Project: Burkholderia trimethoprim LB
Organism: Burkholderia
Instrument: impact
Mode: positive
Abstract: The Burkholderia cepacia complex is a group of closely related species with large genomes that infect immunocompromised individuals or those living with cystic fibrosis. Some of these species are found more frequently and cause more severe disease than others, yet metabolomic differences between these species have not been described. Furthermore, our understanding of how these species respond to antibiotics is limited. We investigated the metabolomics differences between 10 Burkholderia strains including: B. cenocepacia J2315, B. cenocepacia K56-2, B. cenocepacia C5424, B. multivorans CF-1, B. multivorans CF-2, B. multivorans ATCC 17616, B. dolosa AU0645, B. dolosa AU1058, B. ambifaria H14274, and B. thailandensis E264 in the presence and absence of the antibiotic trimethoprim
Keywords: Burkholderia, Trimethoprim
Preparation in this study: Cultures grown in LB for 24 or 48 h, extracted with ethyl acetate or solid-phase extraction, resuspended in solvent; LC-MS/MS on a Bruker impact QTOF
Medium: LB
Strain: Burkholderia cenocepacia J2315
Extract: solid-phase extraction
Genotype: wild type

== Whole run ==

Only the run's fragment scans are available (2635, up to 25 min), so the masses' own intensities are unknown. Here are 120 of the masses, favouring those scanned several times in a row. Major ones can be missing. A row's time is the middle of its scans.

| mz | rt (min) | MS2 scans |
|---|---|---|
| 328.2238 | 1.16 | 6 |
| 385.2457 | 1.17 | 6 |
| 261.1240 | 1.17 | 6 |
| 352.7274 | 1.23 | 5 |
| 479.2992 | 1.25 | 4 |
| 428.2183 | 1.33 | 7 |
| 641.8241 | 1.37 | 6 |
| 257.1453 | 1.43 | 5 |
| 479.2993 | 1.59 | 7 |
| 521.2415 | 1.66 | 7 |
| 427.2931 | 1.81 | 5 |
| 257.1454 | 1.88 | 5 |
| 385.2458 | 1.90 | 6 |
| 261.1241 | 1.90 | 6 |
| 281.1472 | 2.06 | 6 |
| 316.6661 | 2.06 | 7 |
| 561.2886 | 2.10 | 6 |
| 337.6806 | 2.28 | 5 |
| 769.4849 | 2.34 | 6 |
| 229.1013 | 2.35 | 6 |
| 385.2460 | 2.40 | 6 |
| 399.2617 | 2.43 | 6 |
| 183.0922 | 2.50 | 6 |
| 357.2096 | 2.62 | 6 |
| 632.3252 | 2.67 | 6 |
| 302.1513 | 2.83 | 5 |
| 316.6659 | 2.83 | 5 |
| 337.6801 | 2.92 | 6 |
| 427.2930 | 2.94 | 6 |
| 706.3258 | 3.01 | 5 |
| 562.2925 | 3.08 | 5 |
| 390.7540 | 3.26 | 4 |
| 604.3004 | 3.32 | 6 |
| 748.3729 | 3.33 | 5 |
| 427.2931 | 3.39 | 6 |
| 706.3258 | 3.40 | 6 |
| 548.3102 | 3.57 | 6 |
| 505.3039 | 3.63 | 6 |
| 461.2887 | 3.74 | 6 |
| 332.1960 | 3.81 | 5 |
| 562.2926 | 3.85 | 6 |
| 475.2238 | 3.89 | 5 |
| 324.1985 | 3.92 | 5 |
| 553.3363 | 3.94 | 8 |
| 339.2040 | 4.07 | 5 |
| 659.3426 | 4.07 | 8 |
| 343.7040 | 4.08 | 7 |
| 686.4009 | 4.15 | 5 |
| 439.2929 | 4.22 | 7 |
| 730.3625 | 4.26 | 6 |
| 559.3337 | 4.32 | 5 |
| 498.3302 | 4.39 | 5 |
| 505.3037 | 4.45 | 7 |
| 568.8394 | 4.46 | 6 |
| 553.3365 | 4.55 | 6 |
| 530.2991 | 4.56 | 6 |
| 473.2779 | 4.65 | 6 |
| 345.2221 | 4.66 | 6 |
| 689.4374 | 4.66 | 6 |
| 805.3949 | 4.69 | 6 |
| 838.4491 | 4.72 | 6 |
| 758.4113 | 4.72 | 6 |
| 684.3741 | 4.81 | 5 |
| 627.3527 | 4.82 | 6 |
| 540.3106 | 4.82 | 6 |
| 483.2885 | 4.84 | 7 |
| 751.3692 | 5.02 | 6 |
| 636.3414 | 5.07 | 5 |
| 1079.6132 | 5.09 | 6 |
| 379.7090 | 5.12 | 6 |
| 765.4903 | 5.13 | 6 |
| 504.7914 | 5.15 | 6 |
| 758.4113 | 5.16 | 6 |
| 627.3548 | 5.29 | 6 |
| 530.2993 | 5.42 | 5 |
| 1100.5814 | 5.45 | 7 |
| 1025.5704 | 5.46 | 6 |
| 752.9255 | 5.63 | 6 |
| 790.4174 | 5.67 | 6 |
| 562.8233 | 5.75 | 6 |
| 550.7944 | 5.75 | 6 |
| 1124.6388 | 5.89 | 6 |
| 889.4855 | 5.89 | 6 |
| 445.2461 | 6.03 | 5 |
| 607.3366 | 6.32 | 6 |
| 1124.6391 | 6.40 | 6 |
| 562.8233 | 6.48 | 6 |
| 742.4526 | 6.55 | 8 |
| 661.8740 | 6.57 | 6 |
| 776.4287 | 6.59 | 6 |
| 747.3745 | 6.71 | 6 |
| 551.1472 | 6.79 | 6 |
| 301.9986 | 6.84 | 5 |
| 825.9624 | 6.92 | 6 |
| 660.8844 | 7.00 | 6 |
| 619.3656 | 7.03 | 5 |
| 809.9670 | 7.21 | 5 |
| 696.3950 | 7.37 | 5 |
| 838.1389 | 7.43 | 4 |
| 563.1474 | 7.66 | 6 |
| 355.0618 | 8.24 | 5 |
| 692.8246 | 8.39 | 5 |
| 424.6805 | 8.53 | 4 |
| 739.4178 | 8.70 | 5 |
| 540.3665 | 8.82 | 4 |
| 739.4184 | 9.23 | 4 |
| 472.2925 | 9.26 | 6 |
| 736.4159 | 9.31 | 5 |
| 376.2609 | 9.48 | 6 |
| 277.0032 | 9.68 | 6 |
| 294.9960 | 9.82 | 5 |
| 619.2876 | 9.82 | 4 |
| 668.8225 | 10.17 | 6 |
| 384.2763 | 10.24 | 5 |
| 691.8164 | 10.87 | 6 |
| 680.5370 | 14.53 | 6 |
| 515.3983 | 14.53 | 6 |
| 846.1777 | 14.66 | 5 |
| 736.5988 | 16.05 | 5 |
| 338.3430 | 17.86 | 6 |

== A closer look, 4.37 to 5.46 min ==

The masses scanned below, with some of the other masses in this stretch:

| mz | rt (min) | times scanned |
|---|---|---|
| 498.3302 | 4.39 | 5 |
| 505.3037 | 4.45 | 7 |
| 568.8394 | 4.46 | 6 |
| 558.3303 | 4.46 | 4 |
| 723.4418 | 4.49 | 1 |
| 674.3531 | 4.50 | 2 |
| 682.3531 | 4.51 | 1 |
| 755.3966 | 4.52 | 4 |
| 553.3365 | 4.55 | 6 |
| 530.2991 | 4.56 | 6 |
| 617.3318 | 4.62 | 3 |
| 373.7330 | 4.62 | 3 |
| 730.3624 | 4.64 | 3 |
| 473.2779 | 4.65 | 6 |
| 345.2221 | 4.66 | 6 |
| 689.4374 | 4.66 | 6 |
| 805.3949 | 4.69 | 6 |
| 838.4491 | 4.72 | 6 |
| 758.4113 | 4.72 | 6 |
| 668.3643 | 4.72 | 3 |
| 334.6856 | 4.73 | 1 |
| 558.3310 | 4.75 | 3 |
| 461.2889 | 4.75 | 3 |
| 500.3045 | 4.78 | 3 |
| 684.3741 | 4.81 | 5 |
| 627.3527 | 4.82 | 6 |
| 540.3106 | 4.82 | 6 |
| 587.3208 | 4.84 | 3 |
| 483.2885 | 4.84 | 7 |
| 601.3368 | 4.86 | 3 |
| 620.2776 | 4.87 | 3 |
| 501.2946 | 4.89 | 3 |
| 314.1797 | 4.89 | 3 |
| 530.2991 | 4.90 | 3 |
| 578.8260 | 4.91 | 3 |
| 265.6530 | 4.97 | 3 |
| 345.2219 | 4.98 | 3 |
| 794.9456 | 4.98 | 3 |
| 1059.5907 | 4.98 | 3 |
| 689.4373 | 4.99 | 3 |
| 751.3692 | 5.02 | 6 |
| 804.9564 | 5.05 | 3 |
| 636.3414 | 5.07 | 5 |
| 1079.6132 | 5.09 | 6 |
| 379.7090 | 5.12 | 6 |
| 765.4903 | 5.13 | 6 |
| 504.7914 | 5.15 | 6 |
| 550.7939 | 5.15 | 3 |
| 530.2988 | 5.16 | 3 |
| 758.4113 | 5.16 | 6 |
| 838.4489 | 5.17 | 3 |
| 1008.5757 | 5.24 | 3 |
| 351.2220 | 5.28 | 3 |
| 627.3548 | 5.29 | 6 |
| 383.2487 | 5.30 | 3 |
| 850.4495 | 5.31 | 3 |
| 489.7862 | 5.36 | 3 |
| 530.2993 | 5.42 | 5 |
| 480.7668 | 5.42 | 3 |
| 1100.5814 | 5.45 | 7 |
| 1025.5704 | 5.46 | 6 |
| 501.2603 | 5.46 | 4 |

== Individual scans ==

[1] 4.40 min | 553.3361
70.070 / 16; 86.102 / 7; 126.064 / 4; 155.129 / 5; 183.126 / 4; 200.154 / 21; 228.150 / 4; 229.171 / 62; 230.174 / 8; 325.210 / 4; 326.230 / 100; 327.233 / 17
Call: Likely formula C26H44N6O7 ([M+H]+, ion C26H45N6O7+). A better scan would help confirm this.

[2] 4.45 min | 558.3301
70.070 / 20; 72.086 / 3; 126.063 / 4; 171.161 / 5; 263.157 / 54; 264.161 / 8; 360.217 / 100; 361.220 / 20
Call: [M+H]+ of C29H43N5O6; probably CC(C)C(N)C(=O)NC(C(=O)N1CCCC1C(=O)N1CCCC1C(=O)NC(Cc1ccccc1)C(=O)O)C(C)C or a near isomer. Likely class: Polypeptides. A better scan would help confirm this.

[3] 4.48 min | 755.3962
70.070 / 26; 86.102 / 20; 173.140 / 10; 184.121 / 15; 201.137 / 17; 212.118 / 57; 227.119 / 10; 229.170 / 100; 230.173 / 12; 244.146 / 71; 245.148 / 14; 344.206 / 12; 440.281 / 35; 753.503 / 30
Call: Likely formula C33H54N8O12 ([M+H]+, ion C33H55N8O12+). A better scan would help confirm this.

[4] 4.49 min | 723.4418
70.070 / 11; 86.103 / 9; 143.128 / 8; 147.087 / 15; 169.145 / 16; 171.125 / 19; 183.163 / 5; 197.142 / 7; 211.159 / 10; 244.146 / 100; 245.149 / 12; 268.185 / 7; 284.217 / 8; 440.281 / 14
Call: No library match. Formula: undetermined. Fragments with one fitting formula: 171.125 C7H15N4O+, 169.145 C8H17N4+.

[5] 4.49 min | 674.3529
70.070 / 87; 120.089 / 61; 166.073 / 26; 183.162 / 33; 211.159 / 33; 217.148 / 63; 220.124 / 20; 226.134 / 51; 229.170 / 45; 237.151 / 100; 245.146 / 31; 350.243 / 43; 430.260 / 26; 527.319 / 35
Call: [M+H]+ of C32H47N7O9; probably CC(C)C(NC(=O)C(CO)NC(=O)C(CCC(N)=O)NC(=O)C1CCCN1C(=O)C1CCCN1C(=O)C(N)Cc1ccccc1)C(=O)O or a near isomer. A better scan would help confirm this.

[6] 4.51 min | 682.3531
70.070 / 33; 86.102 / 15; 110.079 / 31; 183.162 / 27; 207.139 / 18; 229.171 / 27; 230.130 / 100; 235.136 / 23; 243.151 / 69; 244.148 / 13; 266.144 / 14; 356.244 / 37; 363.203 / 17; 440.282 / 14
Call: Ion C38H45FN7O4+; neutral C38H44FN7O4, RDBE 20; structure open.

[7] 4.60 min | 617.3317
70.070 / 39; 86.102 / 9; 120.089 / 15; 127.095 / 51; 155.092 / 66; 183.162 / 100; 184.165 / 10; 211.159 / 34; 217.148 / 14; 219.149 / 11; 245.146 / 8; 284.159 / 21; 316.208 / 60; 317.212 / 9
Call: Ion formula probably C30H45N6O8+. A better scan would help confirm this.

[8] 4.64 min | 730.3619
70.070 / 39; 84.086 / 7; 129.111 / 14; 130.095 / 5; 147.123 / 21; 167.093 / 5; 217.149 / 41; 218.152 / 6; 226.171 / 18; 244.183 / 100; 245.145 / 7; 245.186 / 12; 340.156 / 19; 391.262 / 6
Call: Likely formula C35H51N7O8S ([M+H]+, ion C35H52N7O8S+). A better scan would help confirm this.

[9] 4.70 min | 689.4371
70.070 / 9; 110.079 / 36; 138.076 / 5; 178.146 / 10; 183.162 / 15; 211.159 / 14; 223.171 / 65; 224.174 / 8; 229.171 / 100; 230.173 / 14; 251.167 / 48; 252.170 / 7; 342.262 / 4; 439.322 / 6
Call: Tentatively CC(C)CC(NC(=O)C1CCCN1C(=O)C(CC(C)C)NC(=O)C1CCCN1C(=O)C(CC(C)C)NC(=O)C(N)Cc1cnc[nH]1)C(=O)O or a related isomer (C34H56N8O7, [M+H]+). A better scan would help confirm this.
Candidates for C34H56N8O7 [M+H]+, with the chance of each: CC(C)CC(NC(=O)C1CCCN1C(=O)C(CC(C)C)NC(=O)C1CCCN1C(=O)C(CC(C)C)NC(=O)C(N)Cc1cnc[nH]1)C(=O)O (0.25); CC(C)CC(N)C(=O)NC(Cc1cnc[nH]1)C(=O)NC(CC(C)C)C(=O)N1CCCC1C(=O)NC(CC(C)C)C(=O)N1CCCC1C(=O)O (0.03); something else (0.72)

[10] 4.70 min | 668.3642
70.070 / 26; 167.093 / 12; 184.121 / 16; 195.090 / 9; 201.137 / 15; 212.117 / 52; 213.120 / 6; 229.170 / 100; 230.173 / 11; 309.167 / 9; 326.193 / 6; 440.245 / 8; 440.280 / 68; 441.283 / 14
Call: Likely formula C30H49N7O10 ([M+H]+, ion C30H50N7O10+). Likely class: Peptidomimetics. A better scan would help confirm this.

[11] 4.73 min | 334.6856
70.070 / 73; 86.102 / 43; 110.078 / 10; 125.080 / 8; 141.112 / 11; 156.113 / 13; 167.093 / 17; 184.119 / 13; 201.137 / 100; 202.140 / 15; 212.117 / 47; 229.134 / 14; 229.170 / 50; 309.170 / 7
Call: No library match. Formula: undetermined.

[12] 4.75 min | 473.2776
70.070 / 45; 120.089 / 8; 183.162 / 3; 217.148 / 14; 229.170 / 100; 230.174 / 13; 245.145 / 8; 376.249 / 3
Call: Likely formula C25H36N4O5 ([M+H]+, ion C25H37N4O5+). A better scan would help confirm this.
Candidates for C25H36N4O5 [M+H]+, with the chance of each: CCC(C)C(NC(=O)C1CCCN1C(=O)C(Cc1ccccc1)NC(=O)C1CCCN1)C(=O)O (in silico) (0.13); CC(C)CC(NC(=O)C1CCCN1C(=O)C(Cc1ccccc1)NC(=O)C1CCCN1)C(=O)O (in silico) (0.04); something else (0.83)

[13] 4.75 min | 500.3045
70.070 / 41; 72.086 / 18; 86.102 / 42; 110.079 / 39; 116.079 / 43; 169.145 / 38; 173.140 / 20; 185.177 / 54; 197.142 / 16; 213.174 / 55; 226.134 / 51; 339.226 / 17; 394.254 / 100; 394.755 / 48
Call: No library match. Formula: undetermined. Fragments with one fitting formula: 173.140 C7H17N4O+, 169.145 C8H17N4+.

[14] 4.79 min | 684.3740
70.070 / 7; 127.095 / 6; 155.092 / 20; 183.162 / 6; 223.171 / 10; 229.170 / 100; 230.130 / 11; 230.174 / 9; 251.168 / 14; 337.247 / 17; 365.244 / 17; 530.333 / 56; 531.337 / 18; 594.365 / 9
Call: Likely formula C34H49N7O8 ([M+H]+, ion C34H50N7O8+). Likely class: Polypeptides. A better scan would help confirm this.

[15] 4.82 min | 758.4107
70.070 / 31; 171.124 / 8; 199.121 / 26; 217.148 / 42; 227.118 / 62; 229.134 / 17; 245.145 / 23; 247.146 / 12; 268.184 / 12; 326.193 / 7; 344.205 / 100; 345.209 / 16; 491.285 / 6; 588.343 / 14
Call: Likely formula C37H55N7O10 ([M+H]+, ion C37H56N7O10+). A better scan would help confirm this.
Candidates for C37H55N7O10 [M+H]+, with the chance of each: CC(NC(=O)C(N)C(C)C)C(=O)N1CCCC1C(=O)NC(Cc1ccccc1)C(=O)N1CCCC1C(=O)NC(CCC(=O)O)C(=O)NC(C(=O)O)C(C)C (in silico) (0.18); something else (0.82)

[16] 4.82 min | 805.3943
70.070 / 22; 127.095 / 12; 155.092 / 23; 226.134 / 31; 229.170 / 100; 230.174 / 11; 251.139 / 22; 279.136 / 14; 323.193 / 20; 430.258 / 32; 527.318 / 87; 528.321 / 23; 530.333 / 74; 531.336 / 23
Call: Likely formula C37H56N8O10S ([M+H]+, ion C37H57N8O10S+). A better scan would help confirm this.
Candidates for C37H56N8O10S [M+H]+, with the chance of each: CSCCC(N)C(=O)NC(Cc1ccccc1)C(=O)N1CCCC1C(=O)N1CCCC1C(=O)NC(CCC(N)=O)C(=O)NC(CO)C(=O)NC(C(=O)O)C(C)C (in silico) (0.12); something else (0.88)

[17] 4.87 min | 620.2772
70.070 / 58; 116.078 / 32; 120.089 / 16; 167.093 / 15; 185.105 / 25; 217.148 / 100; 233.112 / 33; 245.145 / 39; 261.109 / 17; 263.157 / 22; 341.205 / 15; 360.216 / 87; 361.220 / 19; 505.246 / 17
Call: Likely formula C29H41N5O8S ([M+H]+, ion C29H42N5O8S+). A better scan would help confirm this.
Candidates for C29H41N5O8S [M+H]+, with the chance of each: CSCCC(NC(=O)C(N)CCC(=O)O)C(=O)N1CCCC1C(=O)NC(Cc1ccccc1)C(=O)N1CCCC1C(=O)O (in silico) (0.18); something else (0.82)

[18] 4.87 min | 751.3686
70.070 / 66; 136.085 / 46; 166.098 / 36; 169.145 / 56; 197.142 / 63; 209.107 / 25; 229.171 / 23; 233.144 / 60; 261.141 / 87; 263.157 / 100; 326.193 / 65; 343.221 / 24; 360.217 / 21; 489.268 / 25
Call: Likely formula C38H50N6O10 ([M+H]+, ion C38H51N6O10+). A better scan would help confirm this.
Candidates for C38H50N6O10 [M+H]+, with the chance of each: CC(C)C(NC(=O)C1CCCN1C(=O)C(N)Cc1ccc(O)cc1)C(=O)NC(CCC(=O)O)C(=O)N1CCCC1C(=O)NC(Cc1ccccc1)C(=O)O (0.41); CC(C)C(NC(=O)C(N)Cc1ccc(O)cc1)C(=O)N1CCCC1C(=O)NC(CCC(=O)O)C(=O)N1CCCC1C(=O)NC(Cc1ccccc1)C(=O)O (0.03); something else (0.56)

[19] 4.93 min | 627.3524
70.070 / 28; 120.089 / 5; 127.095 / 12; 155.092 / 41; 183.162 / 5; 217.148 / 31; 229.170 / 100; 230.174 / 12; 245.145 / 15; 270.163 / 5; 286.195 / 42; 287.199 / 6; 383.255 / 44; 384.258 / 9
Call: Ion formula C32H47N6O7+; adduct and structure open. A better scan would help confirm this.

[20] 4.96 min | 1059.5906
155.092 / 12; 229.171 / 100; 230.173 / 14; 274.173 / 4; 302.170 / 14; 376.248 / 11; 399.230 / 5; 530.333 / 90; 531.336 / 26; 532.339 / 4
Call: Ion formula C54H79N10O12+; adduct and structure open. A better scan would help confirm this.

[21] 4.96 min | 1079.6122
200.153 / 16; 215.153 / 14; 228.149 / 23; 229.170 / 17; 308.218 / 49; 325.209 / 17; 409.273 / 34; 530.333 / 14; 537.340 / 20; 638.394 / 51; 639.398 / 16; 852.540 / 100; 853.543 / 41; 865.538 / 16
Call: Likely formula C49H82N12O15 ([M+H]+, ion C49H83N12O15+). A better scan would help confirm this.
Candidates for C49H82N12O15 [M+H]+, with the chance of each: CCC(C)C(NC(=O)C(N)CC(N)=O)C(=O)N1CCCC1C(=O)N1CCCC1C(=O)NC(CC(C)C)C(=O)NC(C(=O)NC(CCC(N)=O)C(=O)NC(C(=O)N1CCCC1C(=O)NC(C(=O)O)C(C)C)C(C)O)C(C)O (0.18); something else (0.82)

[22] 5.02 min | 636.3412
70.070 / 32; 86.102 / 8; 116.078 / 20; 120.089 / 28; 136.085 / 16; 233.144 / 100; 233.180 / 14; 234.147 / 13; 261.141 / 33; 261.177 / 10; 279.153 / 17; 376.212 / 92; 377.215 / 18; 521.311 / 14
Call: Ion formula C34H46N5O7+; adduct and structure open. A better scan would help confirm this.

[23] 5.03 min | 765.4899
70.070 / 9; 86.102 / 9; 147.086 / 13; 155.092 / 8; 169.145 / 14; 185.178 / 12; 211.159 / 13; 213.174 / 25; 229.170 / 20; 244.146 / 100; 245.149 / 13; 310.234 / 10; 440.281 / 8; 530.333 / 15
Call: Likely formula C37H64N8O9 ([M+H]+, ion C37H65N8O9+). A better scan would help confirm this.

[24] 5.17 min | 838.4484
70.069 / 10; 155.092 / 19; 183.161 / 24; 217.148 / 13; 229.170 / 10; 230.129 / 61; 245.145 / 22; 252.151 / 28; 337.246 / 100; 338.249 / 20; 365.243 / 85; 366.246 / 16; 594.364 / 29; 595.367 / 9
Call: Likely formula C41H59N9O10 ([M+H]+, ion C41H60N9O10+). A better scan would help confirm this.
Candidates for C41H59N9O10 [M+H]+, with the chance of each: CCC(C)C(NC(=O)C1CCCN1C(=O)CNC(=O)C1CCCN1C(=O)C(Cc1ccccc1)NC(=O)C1CCCN1)C(=O)N1CCCC1C(=O)NC(CC(N)=O)C(=O)O (0.35); CC(C)CC(NC(=O)C1CCCN1C(=O)CNC(=O)C1CCCN1C(=O)C(Cc1ccccc1)NC(=O)C1CCCN1)C(=O)N1CCCC1C(=O)NC(CC(N)=O)C(=O)O (in silico) (0.03); something else (0.62)

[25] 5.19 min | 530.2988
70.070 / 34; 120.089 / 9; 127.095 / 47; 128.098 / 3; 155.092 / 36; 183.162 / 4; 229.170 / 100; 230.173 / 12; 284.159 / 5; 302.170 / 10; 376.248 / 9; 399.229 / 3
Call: Ion formula C27H40N5O6+; adduct and structure open. A better scan would help confirm this.

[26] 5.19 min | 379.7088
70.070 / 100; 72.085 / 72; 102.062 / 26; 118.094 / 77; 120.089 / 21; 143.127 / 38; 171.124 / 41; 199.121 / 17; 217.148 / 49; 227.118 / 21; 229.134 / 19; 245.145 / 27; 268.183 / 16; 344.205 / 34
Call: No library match. Formula: undetermined. Fragments with one fitting formula: 171.124 C7H15N4O+.

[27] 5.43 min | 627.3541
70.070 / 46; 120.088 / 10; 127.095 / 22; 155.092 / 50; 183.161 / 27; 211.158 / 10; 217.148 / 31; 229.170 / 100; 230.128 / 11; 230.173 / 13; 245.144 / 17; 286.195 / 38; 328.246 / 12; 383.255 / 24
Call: Ion formula probably C32H47N6O7+. A better scan would help confirm this.

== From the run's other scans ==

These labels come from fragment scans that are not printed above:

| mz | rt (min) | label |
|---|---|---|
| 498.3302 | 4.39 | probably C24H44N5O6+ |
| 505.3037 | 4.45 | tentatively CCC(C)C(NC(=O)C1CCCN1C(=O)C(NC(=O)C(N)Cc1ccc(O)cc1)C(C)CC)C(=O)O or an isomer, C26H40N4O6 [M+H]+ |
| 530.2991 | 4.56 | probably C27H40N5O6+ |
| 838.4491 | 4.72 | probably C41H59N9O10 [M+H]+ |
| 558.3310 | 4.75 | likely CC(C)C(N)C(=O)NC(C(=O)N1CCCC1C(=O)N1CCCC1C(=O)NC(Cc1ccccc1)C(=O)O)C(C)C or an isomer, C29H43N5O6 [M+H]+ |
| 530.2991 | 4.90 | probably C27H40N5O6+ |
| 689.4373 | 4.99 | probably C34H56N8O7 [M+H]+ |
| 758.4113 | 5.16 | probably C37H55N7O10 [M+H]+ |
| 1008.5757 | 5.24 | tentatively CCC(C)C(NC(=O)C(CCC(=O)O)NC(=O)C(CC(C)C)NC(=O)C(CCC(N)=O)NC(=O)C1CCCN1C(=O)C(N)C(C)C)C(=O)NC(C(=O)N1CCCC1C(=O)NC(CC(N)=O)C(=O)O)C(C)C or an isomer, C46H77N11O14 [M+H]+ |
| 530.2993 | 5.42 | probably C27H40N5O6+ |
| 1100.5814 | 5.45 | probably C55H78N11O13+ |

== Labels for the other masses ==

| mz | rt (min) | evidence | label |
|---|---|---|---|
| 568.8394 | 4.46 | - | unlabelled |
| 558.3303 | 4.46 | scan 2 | likely CC(C)C(N)C(=O)NC(C(=O)N1CCCC1C(=O)N1CCCC1C(=O)NC(Cc1ccccc1)C(=O)O)C(C)C or an isomer, C29H43N5O6 [M+H]+ |
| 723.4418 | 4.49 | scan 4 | unlabelled |
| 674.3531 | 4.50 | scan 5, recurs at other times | likely CC(C)C(NC(=O)C(CO)NC(=O)C(CCC(N)=O)NC(=O)C1CCCN1C(=O)C1CCCN1C(=O)C(N)Cc1ccccc1)C(=O)O or an isomer, C32H47N7O9 [M+H]+ (perhaps background, or a peak's tail) |
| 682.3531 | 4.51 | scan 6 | C38H45FN7O4+ |
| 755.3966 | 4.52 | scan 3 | probably C33H54N8O12 [M+H]+ |
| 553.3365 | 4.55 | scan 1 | probably C26H44N6O7 [M+H]+ |
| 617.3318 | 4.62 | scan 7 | tentatively C30H45N6O8+ |
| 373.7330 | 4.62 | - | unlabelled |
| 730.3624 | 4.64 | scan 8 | probably C35H51N7O8S [M+H]+ |
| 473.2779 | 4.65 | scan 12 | probably C25H36N4O5 [M+H]+ |
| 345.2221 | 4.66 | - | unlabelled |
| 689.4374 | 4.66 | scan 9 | tentatively CC(C)CC(NC(=O)C1CCCN1C(=O)C(CC(C)C)NC(=O)C1CCCN1C(=O)C(CC(C)C)NC(=O)C(N)Cc1cnc[nH]1)C(=O)O or an isomer, C34H56N8O7 [M+H]+ |
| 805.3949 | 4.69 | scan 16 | probably C37H56N8O10S [M+H]+ |
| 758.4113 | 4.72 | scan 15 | probably C37H55N7O10 [M+H]+ |
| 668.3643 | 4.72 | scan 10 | probably C30H49N7O10 [M+H]+ |
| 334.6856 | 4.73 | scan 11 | unlabelled |
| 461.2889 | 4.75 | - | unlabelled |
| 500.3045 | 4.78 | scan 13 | unlabelled |
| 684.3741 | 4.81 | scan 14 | probably C34H49N7O8 [M+H]+ |
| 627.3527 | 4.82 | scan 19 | probably C32H47N6O7+ |
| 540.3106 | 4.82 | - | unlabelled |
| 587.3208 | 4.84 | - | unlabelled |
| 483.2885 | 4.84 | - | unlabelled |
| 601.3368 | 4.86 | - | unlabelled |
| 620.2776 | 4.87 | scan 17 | probably C29H41N5O8S [M+H]+ |
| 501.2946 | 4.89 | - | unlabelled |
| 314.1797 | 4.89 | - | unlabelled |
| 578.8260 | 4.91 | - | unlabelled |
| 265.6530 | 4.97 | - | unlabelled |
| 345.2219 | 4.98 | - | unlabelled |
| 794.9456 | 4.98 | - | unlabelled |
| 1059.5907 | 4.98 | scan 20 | probably C54H79N10O12+ |
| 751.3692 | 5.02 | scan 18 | probably C38H50N6O10 [M+H]+ |
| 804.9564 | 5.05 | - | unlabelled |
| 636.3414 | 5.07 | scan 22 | probably C34H46N5O7+ |
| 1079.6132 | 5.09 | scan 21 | probably C49H82N12O15 [M+H]+ |
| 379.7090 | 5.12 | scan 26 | unlabelled |
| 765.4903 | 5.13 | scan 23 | probably C37H64N8O9 [M+H]+ |
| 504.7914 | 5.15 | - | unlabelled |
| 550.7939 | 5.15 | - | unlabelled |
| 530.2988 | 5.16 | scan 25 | probably C27H40N5O6+ |
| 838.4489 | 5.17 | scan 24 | probably C41H59N9O10 [M+H]+ |
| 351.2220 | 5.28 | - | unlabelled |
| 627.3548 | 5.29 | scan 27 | tentatively C32H47N6O7+ |
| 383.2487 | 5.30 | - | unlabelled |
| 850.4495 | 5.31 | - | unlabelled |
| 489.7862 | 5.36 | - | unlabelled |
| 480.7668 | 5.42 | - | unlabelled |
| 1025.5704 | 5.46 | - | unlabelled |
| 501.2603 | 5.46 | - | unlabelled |